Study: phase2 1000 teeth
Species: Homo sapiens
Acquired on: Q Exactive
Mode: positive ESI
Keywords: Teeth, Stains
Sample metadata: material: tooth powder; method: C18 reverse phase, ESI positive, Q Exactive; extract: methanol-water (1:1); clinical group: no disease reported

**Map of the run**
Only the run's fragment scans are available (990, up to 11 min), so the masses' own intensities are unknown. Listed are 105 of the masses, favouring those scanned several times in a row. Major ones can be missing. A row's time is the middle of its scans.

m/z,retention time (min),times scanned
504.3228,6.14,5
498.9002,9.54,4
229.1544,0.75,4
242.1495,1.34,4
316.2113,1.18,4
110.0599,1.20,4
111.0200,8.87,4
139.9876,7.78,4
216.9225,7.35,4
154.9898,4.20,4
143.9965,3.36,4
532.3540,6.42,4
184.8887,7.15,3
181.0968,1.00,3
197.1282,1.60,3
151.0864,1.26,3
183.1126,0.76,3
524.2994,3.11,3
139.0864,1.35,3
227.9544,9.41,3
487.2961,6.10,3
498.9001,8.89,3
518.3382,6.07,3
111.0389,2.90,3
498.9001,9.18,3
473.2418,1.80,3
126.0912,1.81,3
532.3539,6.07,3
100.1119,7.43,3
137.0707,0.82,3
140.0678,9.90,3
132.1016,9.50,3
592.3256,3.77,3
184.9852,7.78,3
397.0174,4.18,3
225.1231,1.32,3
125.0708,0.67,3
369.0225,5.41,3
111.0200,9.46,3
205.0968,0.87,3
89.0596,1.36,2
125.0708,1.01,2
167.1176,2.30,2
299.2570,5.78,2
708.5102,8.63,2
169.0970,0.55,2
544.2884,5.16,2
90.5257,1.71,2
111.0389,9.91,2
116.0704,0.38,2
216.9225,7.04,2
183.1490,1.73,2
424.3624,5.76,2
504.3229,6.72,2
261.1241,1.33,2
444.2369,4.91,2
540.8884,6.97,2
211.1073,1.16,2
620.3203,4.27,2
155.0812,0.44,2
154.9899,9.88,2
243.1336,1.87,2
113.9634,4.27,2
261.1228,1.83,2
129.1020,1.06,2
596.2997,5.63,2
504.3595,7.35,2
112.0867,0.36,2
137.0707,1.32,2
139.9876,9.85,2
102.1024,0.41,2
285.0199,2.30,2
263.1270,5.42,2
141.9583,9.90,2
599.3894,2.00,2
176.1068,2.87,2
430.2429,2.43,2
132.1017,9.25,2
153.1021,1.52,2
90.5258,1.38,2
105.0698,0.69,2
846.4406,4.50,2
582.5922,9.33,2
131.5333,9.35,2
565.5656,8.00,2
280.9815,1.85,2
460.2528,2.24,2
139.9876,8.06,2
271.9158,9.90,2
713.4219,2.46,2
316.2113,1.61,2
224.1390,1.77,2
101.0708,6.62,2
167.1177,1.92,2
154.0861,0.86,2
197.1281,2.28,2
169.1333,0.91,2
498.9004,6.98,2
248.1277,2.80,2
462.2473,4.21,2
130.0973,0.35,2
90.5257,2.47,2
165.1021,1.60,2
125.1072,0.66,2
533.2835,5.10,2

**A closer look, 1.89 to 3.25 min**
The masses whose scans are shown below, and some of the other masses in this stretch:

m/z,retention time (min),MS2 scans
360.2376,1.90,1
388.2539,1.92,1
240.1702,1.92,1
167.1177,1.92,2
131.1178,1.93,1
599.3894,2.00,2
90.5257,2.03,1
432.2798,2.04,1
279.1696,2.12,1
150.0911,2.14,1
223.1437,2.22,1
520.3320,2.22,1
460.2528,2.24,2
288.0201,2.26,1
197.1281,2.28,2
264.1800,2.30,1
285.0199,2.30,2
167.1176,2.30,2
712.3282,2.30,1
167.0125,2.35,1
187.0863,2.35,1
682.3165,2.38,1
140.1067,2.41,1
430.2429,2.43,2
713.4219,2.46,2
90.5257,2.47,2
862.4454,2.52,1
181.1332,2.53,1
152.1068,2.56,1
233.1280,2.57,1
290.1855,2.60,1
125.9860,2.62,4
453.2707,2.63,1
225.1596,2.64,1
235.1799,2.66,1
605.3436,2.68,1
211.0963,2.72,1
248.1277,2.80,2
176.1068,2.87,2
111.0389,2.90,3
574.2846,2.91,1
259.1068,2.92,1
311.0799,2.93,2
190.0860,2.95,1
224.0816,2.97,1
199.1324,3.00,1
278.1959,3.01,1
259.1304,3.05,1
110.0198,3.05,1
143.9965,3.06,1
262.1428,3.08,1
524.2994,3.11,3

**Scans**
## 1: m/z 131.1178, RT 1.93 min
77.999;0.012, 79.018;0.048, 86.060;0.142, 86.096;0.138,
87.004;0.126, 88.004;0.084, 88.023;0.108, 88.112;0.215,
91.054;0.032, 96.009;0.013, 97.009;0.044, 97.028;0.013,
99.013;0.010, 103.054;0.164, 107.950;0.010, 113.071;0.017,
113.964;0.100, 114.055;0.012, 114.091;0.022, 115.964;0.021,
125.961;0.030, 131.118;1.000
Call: Likely formula C6H14N2O ([M+H]+, ion C6H15N2O+).

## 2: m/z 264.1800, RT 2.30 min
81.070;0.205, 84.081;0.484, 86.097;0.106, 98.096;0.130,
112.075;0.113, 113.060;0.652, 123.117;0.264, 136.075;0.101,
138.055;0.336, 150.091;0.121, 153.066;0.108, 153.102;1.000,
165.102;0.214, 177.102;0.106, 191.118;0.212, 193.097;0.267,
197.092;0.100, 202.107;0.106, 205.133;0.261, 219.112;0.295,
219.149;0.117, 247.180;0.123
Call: Small ions: 153.102 C8H13N2O+, 98.096 C6H12N+, 86.097 C5H12N+, 84.081 C5H10N+, 81.070 C6H9+. Commonly read as 84.081 (lysine or pipecolate immonium), though other structures fit.

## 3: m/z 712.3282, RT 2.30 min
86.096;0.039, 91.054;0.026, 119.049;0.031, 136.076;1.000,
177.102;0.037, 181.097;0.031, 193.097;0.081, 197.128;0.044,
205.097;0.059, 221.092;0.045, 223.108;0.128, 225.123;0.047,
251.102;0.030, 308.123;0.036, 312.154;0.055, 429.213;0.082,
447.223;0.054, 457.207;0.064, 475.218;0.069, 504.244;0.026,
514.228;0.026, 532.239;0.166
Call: Likely formula C34H45N7O10 ([M+H]+, ion C34H46N7O10+). Estimated probability 0.88.
Candidates for C34H45N7O10 [M+H]+, with the chance of each:
CC(C)CC(NC(=O)C1CCC(=O)N1)C(=O)NC(CO)C(=O)NC(Cc1ccc(O)cc1)C(=O)NCC(=O)NC(Cc1ccc(O)cc1)C(N)=O (in silico) 0.11
CCC(C)C(NC(=O)C1CCC(=O)N1)C(=O)NC(CO)C(=O)NC(Cc1ccc(O)cc1)C(=O)NCC(=O)NC(Cc1ccc(O)cc1)C(N)=O (in silico) 0.03
none of these 0.86
Peaks:
136.076 C8H10NO+
193.097 C10H13N2O2+
197.128 C10H17N2O2+
205.097 C11H13N2O2+
221.092 C11H13N2O3+
223.108 C11H15N2O3+
225.123 C11H17N2O3+
312.154 C14H22N3O5+
475.218 C23H31N4O7+
532.239 C25H34N5O8+

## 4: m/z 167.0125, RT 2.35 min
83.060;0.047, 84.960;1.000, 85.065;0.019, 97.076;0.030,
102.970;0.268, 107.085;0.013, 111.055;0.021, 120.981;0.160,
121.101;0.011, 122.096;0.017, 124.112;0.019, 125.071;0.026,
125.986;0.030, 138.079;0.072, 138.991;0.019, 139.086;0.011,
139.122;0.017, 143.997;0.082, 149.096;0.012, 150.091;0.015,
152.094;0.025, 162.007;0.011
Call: Reads as inorganic or metal-containing ion. Estimated probability 0.80.

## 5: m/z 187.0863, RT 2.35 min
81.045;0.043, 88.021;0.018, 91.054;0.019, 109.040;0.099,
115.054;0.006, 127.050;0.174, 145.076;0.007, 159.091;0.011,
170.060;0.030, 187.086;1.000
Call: Likely formula C11H10N2O ([M+H]+, ion C11H11N2O+). Estimated probability 0.85.
Peaks:
81.045 C4H5N2+
91.054 C7H7+
109.040 C5H5N2O+
145.076 C9H9N2+
159.091 C10H11N2+
170.060 C11H8NO+
187.086 C11H11N2O+ (precursor)

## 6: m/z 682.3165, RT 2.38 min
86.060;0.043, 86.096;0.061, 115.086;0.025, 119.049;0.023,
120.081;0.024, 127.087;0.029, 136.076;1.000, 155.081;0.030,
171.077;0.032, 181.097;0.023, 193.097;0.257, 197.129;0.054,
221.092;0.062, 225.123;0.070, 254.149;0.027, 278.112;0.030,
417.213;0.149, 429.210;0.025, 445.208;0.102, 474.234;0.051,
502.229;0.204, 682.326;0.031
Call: Tentative composition C33H44N7O9+. Estimated probability 0.56.
Peaks:
86.060 C4H8NO+
86.096 C5H12N+
136.076 C8H10NO+
193.097 C10H13N2O2+
197.129 C10H17N2O2+
221.092 C11H13N2O3+
225.123 C11H17N2O3+
445.208 C22H29N4O6+
474.234 C23H32N5O6+
502.229 C24H32N5O7+
682.326 C33H44N7O9+ (precursor)

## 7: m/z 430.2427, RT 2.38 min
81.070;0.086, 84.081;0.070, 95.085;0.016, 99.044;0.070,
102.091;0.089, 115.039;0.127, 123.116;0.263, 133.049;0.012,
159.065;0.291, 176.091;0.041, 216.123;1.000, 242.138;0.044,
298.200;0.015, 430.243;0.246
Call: [M+H]+ of C21H35NO8, probably COC(=O)CCC(=O)OCCN1C(C)(C)CC(OC(=O)CCC(=O)OC)CC1(C)C. Estimated probability 0.78. Class: Carboxylic acids and derivatives.
Candidates for C21H35NO8 [M+H]+, with the chance of each:
COC(=O)CCC(=O)OCCN1C(C)(C)CC(OC(=O)CCC(=O)OC)CC1(C)C 0.78
none of these 0.22
Peaks:
81.070 C6H9+
84.081 C5H10N+ tetrahydropyridinium (piperidine type)
99.044 C5H7O2+
102.091 C5H12NO+
115.039 C5H7O3+
123.116 C9H15+
159.065 C7H11O4+
176.091 C7H14NO4+
216.123 C10H18NO4+
242.138 C12H20NO4+
430.243 C21H36NO8+ (precursor)

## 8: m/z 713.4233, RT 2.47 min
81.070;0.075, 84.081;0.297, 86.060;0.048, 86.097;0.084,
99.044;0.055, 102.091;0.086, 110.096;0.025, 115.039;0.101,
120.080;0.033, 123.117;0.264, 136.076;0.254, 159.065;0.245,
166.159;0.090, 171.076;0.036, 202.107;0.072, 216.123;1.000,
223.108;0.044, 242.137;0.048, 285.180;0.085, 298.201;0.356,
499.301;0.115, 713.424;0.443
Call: Tentative composition C36H61N2O12+. Estimated probability 0.67.
Peaks:
81.070 C6H9+
84.081 C5H10N+
86.060 C4H8NO+
86.097 C5H12N+
99.044 C5H7O2+
102.091 C5H12NO+
115.039 C5H7O3+
123.117 C9H15+
136.076 C8H10NO+
159.065 C7H11O4+
166.159 C11H20N+
202.107 C9H16NO4+
216.123 C10H18NO4+
223.108 C11H15N2O3+
285.180 C14H25N2O4+
298.201 C16H28NO4+
499.301 C25H43N2O8+
713.424 C36H61N2O12+ (precursor)

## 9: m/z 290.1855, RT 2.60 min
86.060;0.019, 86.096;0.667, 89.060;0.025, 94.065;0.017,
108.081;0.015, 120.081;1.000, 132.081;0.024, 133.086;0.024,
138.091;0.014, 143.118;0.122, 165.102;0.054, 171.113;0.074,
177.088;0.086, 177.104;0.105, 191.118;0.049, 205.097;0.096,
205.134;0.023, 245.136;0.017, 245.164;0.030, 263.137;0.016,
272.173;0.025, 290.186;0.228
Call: Ranked ion formulas (unconfirmed): C16H24N3O2+ 0.86. If right, neutral C16H23N3O2, [M+H]+. If C16H24N3O2+: assigned ions: 205.097 C11H13N2O2+, 191.118 C11H15N2O+, 171.113 C8H15N2O2+, 165.102 C9H13N2O+, 143.118 C7H15N2O+, 120.081 C8H10N+, 86.096 C5H12N+.

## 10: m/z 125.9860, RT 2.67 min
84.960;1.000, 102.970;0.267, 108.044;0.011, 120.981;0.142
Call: Probably not a sample metabolite as such: calcium adduct ion, CaC3H4NO2+. Estimated probability 0.65.

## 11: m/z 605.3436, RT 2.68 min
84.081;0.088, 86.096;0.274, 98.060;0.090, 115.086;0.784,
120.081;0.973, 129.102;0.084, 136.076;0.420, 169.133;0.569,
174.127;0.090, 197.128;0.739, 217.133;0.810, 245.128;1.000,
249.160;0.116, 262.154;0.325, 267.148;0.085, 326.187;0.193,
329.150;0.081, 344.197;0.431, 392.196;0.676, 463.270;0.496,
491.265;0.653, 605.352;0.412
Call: Tentative composition C33H45N6O5+. Estimated probability 0.63.
Peaks:
84.081 C5H10N+
86.096 C5H12N+
98.060 C5H8NO+
115.086 C5H11N2O+
120.081 C8H10N+
129.102 C6H13N2O+
136.076 C8H10NO+
169.133 C9H17N2O+
174.127 C12H16N+
197.128 C10H17N2O2+
217.133 C13H17N2O+
245.128 C14H17N2O2+
249.160 C14H21N2O2+
262.154 C14H20N3O2+
267.148 C17H19N2O+
326.187 C19H24N3O2+
344.197 C19H26N3O3+
392.196 C23H26N3O3+
463.270 C27H35N4O3+
491.265 C28H35N4O4+

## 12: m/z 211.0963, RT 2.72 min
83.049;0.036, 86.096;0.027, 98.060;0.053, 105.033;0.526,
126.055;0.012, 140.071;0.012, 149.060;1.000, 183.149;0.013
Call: [M+H]+ of C11H14O4, probably 2-(2-Hydroxyethoxy)ethyl benzoate, O=C(OCCOCCO)c1ccccc1. Estimated probability 0.75. Class: Benzene and substituted derivatives.
Candidates for C11H14O4 [M+H]+, with the chance of each:
2-(2-Hydroxyethoxy)ethyl benzoate, O=C(OCCOCCO)c1ccccc1 0.75
none of these 0.25
Peaks:
105.033 C7H5O+ benzoyl
149.060 C9H9O2+

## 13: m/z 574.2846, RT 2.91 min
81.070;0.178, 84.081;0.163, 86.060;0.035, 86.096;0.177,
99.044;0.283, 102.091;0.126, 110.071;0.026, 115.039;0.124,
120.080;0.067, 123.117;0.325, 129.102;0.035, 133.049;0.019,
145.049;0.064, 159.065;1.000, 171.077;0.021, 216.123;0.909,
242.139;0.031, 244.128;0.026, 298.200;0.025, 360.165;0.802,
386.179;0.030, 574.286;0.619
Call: Tentative composition C27H44NO12+. Estimated probability 0.78.
Peaks:
81.070 C6H9+
84.081 C5H10N+
86.096 C5H12N+
99.044 C5H7O2+
102.091 C5H12NO+
115.039 C5H7O3+
120.080 C8H10N+
123.117 C9H15+
145.049 C6H9O4+
159.065 C7H11O4+
216.123 C10H18NO4+
360.165 C16H26NO8+
574.286 C27H44NO12+ (precursor)

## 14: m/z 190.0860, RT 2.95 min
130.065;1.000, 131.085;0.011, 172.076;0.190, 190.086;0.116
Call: Tentatively Indole-3-propionic acid, O=C(O)CCc1c[nH]c2ccccc12 or a related isomer (C11H11NO2, [M+H]+). Estimated probability 0.52.
Candidates for C11H11NO2 [M+H]+, with the chance of each:
Indole-3-propionic acid, O=C(O)CCc1c[nH]c2ccccc12 0.48
none of these 0.52
Peaks:
130.065 C9H8N+
172.076 C11H10NO+
190.086 C11H12NO2+ (precursor)

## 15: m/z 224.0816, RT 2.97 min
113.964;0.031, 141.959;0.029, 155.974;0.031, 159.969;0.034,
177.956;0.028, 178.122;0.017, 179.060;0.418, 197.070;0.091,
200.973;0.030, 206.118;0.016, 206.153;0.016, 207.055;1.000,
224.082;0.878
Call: [M+H]+ of C13H9N3O, probably phenazine-1-carboxamide, NC(=O)c1cccc2nc3ccccc3nc12. Estimated probability 0.86. Class: Diazanaphthalenes.
Candidates for C13H9N3O [M+H]+, with the chance of each:
phenazine-1-carboxamide, NC(=O)c1cccc2nc3ccccc3nc12 0.86
none of these 0.14
Peaks:
179.060 C12H7N2+
197.070 C12H9N2O+
207.055 C13H7N2O+
224.082 C13H10N3O+ (precursor)

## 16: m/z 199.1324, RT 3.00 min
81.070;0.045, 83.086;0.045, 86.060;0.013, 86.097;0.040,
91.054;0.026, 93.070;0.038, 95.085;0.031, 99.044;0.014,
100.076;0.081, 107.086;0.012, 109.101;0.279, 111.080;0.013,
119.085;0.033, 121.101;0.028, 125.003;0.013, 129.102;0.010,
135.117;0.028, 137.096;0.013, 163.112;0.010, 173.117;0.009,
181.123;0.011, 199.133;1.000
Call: Losses from the precursor: CH2O2 + H2O to 135.117. Small ions: 135.117 C10H15+, 121.101 C9H13+, 109.101 C8H13+, 99.044 C5H7O2+, 95.085 C7H11+, 93.070 C7H9+, 83.086 C6H11+, 81.070 C6H9+.

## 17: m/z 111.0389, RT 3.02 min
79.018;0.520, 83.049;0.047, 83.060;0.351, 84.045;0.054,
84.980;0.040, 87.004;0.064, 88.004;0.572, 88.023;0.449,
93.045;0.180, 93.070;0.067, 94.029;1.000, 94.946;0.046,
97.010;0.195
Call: Not annotated.

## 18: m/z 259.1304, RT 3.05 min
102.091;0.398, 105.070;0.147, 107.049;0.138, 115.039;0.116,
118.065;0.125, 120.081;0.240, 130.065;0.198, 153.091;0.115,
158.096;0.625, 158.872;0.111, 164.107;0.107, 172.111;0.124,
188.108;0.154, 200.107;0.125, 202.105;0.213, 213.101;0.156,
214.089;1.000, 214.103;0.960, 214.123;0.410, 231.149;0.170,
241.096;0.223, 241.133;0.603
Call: Small ions: 164.107 C10H14NO+, 120.081 C8H10N+, 115.039 C5H7O3+, 107.049 C7H7O+, 105.070 C8H9+, 102.091 C5H12NO+. Commonly read as 120.081 (phenylalanine immonium), though other structures fit.

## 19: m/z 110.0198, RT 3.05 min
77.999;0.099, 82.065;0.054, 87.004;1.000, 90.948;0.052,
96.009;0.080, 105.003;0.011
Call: Reads as inorganic or metal-containing ion. Estimated probability 0.92.

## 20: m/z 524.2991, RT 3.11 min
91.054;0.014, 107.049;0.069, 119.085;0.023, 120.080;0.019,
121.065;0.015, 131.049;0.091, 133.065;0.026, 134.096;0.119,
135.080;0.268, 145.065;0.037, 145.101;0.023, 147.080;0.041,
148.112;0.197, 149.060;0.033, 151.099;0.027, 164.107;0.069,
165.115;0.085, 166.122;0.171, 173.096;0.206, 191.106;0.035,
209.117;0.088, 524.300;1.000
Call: Tentative composition C31H42NO6+. Estimated probability 0.51.
Peaks:
91.054 C7H7+
107.049 C7H7O+
119.085 C9H11+
120.080 C8H10N+
121.065 C8H9O+
131.049 C9H7O+
133.065 C9H9O+
134.096 C9H12N+
135.080 C9H11O+
145.065 C10H9O+
145.101 C11H13+
147.080 C10H11O+
148.112 C10H14N+
149.060 C9H9O2+
151.099 C9H13NO+•
164.107 C10H14NO+
165.115 C10H15NO+•
166.122 C10H16NO+
173.096 C12H13O+
191.106 C12H15O2+
209.117 C12H17O3+
524.300 C31H42NO6+ (precursor)

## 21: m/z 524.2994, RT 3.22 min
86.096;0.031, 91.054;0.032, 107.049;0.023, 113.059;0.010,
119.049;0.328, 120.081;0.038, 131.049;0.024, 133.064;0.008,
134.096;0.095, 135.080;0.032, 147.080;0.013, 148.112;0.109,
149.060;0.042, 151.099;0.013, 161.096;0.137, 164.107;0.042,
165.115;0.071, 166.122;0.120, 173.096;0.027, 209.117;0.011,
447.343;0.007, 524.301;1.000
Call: Ranked ion formulas (unconfirmed): C31H42NO6+ 0.80. If C31H42NO6+: assigned product ions: 173.096 C12H13O+, 166.122 C10H16NO+, 164.107 C10H14NO+, 161.096 C11H13O+, 149.060 C9H9O2+, 148.112 C10H14N+, 135.080 C9H11O+, 134.096 C9H12N+, 131.049 C9H7O+, 120.081 C8H10N+, 119.049 C8H7O+, 107.049 C7H7O+, 91.054 C7H7+, 86.096 C5H12N+.

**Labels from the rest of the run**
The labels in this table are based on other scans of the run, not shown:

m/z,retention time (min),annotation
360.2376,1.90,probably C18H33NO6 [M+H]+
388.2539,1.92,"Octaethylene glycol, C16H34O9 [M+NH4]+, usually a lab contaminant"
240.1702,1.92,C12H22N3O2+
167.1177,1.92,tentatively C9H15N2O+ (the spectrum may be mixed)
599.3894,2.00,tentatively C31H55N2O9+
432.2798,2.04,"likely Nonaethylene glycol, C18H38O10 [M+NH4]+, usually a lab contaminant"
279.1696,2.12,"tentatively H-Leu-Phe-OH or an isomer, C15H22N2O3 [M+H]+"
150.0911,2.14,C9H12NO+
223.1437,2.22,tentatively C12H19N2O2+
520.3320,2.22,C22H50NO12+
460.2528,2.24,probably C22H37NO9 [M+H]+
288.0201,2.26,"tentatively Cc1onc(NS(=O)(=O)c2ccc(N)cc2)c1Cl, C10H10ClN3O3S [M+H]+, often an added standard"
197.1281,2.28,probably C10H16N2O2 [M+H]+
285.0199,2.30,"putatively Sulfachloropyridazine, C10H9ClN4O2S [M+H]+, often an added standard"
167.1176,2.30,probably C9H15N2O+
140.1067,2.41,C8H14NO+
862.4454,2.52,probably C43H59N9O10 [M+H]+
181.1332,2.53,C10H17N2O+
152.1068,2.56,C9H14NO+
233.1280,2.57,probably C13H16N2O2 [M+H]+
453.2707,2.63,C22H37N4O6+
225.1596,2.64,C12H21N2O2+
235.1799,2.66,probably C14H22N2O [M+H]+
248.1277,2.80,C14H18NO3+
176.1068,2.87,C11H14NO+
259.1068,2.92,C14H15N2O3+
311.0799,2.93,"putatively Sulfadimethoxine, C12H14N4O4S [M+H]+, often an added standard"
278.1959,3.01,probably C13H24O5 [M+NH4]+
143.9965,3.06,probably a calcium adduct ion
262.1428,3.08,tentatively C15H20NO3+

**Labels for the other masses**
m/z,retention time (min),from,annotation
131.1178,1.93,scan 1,probably C6H14N2O [M+H]+
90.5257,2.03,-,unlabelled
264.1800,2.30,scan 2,unlabelled
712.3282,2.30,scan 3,probably C34H45N7O10 [M+H]+
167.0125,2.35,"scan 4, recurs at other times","probably an inorganic or metal-containing ion (perhaps background, or a peak's tail)"
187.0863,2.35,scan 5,probably C11H10N2O [M+H]+
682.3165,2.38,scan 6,tentatively C33H44N7O9+
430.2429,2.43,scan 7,"likely COC(=O)CCC(=O)OCCN1C(C)(C)CC(OC(=O)CCC(=O)OC)CC1(C)C, C21H35NO8 [M+H]+, usually a lab contaminant"
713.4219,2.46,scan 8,tentatively C36H61N2O12+
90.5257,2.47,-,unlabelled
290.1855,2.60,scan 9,unlabelled
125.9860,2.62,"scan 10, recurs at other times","probably a calcium adduct ion (perhaps background, or a peak's tail)"
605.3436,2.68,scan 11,tentatively C33H45N6O5+
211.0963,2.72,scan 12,"likely 2-(2-Hydroxyethoxy)ethyl benzoate, C11H14O4 [M+H]+, usually a lab contaminant"
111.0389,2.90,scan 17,unlabelled
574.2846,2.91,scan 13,tentatively C27H44NO12+
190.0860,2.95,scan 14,"tentatively Indole-3-propionic acid or an isomer, C11H11NO2 [M+H]+"
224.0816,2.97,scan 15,"likely phenazine-1-carboxamide, C13H9N3O [M+H]+"
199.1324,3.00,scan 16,unlabelled
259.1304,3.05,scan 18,unlabelled
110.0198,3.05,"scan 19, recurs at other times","probably an inorganic or metal-containing ion (perhaps background, or a peak's tail)"
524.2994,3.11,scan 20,tentatively C31H42NO6+